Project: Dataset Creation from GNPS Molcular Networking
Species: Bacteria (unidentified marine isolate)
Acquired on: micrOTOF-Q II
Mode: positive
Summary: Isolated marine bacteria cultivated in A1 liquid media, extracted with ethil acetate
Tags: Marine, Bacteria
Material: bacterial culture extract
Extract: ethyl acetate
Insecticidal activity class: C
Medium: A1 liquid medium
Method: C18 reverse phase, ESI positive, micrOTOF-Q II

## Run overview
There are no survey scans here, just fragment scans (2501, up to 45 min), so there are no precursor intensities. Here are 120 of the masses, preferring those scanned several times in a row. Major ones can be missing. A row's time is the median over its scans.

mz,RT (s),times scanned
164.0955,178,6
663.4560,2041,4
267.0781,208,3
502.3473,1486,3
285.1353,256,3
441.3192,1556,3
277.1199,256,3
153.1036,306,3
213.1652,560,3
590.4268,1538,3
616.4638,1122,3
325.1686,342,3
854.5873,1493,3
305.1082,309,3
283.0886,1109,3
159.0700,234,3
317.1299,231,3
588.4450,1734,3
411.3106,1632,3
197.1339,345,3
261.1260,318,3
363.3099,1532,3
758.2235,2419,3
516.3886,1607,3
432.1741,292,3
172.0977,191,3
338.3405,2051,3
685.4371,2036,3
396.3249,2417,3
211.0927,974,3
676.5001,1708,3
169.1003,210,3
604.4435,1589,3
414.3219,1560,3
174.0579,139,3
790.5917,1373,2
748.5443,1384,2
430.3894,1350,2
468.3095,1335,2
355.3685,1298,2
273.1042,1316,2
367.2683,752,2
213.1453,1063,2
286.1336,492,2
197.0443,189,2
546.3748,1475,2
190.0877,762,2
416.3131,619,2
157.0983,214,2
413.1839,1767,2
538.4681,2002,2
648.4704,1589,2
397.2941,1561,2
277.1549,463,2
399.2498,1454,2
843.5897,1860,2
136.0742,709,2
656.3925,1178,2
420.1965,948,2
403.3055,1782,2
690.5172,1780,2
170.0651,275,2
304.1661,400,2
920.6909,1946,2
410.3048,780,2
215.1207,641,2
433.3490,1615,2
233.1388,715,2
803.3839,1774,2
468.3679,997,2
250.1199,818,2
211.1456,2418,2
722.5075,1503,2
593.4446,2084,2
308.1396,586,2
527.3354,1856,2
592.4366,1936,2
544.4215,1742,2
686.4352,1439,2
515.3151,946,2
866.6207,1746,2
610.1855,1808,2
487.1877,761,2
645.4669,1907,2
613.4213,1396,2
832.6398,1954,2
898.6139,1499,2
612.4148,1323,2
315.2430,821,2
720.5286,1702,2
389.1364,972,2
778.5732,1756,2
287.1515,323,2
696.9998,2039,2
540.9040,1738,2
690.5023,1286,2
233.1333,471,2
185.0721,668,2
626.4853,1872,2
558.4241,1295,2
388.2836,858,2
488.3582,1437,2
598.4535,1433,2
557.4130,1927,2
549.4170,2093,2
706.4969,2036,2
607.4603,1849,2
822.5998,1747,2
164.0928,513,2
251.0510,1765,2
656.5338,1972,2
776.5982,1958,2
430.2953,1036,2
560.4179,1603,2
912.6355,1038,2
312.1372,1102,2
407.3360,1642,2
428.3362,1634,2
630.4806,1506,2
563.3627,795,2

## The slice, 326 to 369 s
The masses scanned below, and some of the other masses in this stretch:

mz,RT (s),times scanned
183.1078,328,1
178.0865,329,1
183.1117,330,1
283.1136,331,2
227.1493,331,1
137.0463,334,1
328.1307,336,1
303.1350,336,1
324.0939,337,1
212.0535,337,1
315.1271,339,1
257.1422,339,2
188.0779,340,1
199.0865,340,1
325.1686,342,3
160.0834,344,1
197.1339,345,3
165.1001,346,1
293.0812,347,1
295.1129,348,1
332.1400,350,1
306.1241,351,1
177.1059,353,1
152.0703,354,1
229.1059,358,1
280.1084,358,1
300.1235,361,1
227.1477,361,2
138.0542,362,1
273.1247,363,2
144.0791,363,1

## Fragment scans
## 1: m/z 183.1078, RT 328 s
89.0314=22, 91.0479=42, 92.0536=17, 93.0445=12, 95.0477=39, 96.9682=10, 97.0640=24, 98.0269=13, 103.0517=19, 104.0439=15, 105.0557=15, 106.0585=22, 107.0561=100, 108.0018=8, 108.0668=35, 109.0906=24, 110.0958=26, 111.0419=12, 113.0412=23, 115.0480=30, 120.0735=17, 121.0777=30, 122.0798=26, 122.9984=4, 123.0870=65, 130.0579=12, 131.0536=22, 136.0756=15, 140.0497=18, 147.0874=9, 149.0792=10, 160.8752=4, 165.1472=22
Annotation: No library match. Formula: undetermined. Losses from the precursor: C2H4O2 to 123.0870. Low-mass fragments fit 122.0798 C4H12NO3+.

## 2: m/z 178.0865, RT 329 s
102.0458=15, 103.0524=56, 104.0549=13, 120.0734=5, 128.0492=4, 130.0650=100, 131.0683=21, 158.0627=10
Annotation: Ion C10H12NO2+, likely [M+H]+ of C10H11NO2; structure open.
Fragment ions:
- 130.0650 = C9H8N+ (loss of CH4O2)
- 128.0492 = C9H6N+
- 103.0524 = C8H7+ (loss of C2H5NO2)

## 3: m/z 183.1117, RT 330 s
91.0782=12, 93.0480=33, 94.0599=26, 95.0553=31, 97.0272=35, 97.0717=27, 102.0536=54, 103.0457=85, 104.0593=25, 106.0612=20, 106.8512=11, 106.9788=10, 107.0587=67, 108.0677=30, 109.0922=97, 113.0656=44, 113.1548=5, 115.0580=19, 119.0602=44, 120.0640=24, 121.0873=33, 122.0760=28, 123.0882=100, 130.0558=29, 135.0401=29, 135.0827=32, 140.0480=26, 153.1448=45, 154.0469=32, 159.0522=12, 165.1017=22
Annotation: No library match. Formula: undetermined. Losses from the precursor: H2O to 165.1017. Low-mass fragments fit 102.0536 C4H8NO2+.

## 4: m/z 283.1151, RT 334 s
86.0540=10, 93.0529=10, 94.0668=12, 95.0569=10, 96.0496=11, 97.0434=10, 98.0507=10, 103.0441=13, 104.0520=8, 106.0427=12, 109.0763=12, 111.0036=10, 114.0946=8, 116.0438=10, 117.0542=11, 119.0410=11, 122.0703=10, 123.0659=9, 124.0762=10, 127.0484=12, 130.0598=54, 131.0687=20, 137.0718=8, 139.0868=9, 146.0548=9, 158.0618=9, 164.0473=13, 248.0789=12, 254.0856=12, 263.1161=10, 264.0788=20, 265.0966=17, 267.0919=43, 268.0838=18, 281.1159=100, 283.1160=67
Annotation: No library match. Formula: undetermined. Losses from the precursor: H2O + NH3 to 248.0789. Low-mass fragments fit 109.0763 C6H9N2+, 93.0529 C3H9O3+.

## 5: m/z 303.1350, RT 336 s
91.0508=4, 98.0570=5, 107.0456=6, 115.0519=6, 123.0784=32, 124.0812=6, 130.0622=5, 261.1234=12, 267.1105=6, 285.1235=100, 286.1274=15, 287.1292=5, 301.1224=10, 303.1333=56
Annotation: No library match. Candidate ion formulas, none certain: C16H19N2O4+ 0.83. The first would be C16H18N2O4 as [M+H]+. If C16H19N2O4+: assigned ions: 285.1235 C16H17N2O3+, 267.1105 C16H15N2O2+, 261.1234 C14H17N2O3+, 123.0784 C8H11O+, 115.0519 C9H7+, 107.0456 C2H7N2O3+, 91.0508 C2H7N2O2+. Losses from the precursor: H2O to 285.1235, C2H2O to 261.1234.

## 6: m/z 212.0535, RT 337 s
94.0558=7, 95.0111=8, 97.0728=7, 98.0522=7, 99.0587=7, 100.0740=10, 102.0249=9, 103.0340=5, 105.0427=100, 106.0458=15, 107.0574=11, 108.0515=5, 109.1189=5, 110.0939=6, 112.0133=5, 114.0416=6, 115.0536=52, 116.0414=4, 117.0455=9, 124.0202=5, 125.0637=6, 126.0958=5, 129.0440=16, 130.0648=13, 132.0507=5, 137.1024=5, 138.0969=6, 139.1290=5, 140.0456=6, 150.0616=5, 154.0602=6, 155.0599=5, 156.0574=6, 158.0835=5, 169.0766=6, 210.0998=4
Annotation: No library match. Candidate ion formulas, none certain: C9H10NO5+ 0.29.

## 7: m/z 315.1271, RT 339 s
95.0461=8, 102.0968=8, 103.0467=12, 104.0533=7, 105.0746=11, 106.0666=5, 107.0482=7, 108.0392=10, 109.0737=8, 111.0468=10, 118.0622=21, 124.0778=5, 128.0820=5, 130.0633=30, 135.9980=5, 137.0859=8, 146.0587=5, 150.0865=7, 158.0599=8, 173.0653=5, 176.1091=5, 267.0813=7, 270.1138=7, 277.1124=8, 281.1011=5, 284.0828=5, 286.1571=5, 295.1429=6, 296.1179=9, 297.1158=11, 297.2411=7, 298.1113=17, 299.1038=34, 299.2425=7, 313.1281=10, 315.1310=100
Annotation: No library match. Formula: undetermined. Losses from the precursor: H2O to 297.1158, CH5N to 284.0828.

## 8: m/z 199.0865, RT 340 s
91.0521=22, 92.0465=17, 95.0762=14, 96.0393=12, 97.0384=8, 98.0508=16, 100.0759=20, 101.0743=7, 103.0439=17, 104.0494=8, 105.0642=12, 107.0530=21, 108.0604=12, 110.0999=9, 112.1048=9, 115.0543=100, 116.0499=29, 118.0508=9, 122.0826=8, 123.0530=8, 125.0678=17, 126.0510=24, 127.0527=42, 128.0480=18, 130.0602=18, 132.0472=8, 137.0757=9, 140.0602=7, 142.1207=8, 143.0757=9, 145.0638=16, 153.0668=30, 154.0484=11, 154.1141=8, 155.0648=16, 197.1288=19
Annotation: Best ion formula, uncertain: C12H11N2O+. The call may need more than this one scan.

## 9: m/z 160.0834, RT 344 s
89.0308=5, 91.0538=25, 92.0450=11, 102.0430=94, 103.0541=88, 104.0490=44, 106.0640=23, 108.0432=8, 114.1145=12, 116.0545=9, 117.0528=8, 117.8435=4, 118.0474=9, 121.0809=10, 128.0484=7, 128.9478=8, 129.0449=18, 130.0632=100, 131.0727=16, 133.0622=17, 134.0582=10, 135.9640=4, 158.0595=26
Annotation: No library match. Formula: undetermined. Low-mass fragments fit 118.0474 C4H8NO3+, 117.0528 C5H9O3+.

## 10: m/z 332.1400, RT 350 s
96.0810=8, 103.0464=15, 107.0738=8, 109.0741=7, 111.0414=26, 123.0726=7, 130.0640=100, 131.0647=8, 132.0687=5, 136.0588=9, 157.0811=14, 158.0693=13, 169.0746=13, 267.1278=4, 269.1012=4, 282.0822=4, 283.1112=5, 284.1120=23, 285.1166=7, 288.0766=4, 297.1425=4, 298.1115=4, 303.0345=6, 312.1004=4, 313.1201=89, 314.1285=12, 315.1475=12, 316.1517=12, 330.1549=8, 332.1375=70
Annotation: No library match. Formula: undetermined. Losses from the precursor: H2O to 314.1285. Low-mass fragments fit 96.0810 C6H10N+.

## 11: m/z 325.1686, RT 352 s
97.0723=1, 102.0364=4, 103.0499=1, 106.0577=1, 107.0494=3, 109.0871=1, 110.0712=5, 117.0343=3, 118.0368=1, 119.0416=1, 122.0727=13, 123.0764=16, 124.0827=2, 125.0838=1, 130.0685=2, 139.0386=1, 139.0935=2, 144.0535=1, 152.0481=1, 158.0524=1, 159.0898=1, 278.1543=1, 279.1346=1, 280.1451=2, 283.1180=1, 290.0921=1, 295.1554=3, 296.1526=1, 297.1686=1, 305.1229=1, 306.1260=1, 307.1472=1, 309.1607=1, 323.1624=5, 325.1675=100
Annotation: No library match. Formula: undetermined. Losses from the precursor: CH2O to 295.1554, CH3NO to 280.1451.

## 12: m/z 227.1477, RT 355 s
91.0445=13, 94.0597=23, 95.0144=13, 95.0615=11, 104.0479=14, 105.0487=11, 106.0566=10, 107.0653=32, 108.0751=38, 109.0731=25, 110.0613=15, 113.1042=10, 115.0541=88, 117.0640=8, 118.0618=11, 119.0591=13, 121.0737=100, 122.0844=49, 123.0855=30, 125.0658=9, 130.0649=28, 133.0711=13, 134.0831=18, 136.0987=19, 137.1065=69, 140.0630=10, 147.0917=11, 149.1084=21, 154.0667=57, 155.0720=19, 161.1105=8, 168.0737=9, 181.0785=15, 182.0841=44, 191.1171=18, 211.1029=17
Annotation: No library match. Formula: undetermined. Low-mass fragments fit 117.0640 C4H9N2O2+.

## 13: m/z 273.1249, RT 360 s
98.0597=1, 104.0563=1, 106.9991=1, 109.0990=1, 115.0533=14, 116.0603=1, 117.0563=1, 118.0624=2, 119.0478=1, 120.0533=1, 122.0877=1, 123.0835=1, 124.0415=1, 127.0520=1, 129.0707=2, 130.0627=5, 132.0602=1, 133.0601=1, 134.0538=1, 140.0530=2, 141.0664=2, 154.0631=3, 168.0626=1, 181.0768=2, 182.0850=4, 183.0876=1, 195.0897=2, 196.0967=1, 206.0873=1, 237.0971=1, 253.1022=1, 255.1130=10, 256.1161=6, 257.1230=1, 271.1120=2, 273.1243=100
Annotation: Best ion formula, uncertain: C15H17N2O3+. This scan alone may not settle the call.
Fragment ions:
- 273.1243 = C15H17N2O3+ precursor
- 255.1130 = C15H15N2O2+ (loss of H2O)
- 196.0967 = C10H14NO3+ (loss of C5H3N)
- 195.0897 = C13H11N2+ (loss of C2H6O3)
- 181.0768 = C12H9N2+ (loss of C3H8O3)
- 154.0631 = C11H8N+
- 141.0664 = C6H9N2O2+
- 133.0601 = C4H9N2O3+
- 130.0627 = C9H8N+
- 129.0707 = C10H9+
- 127.0520 = C10H7+
- 119.0478 = C8H7O+
- 115.0533 = C9H7+
- 109.0990 = C8H13+
- 98.0597 = C5H8NO+

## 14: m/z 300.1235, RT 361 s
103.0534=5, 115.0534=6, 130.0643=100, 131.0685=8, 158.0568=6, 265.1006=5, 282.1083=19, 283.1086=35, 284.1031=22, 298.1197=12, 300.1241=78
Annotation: Ion C17H18NO4+, likely [M+H]+ of C17H17NO4; structure open.
Fragment ions:
- 282.1083 = C17H16NO3+ (loss of H2O)
- 130.0643 = C9H8N+
- 115.0534 = C9H7+
- 103.0534 = C8H7+

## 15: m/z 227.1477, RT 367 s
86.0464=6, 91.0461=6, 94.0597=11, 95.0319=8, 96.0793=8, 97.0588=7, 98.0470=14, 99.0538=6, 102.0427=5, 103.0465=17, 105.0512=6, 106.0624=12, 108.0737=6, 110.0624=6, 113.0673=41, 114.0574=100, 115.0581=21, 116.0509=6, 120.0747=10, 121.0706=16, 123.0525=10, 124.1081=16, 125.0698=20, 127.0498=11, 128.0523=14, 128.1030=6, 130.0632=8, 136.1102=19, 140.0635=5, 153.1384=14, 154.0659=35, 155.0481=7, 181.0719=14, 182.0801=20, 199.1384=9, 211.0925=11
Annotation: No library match. Formula: undetermined. Low-mass fragments fit 153.1384 C9H17N2+.

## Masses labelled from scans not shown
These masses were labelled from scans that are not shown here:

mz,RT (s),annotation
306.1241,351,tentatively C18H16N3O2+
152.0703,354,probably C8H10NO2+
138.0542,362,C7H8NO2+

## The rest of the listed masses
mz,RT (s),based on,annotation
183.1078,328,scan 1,not assigned
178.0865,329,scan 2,probably C10H11NO2 [M+H]+
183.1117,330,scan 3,not assigned
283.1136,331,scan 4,not assigned
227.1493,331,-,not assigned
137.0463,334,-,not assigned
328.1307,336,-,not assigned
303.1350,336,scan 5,not assigned
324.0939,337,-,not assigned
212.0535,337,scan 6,not assigned
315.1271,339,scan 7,not assigned
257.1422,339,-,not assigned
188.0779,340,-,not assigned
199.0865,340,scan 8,tentatively C12H11N2O+
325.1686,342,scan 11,not assigned
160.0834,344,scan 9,not assigned
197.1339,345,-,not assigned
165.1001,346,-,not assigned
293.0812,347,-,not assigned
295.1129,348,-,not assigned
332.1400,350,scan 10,not assigned
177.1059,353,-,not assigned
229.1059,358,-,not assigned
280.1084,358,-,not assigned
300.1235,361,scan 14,probably C17H17NO4 [M+H]+
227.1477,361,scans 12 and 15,not assigned
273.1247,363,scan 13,tentatively C15H17N2O3+
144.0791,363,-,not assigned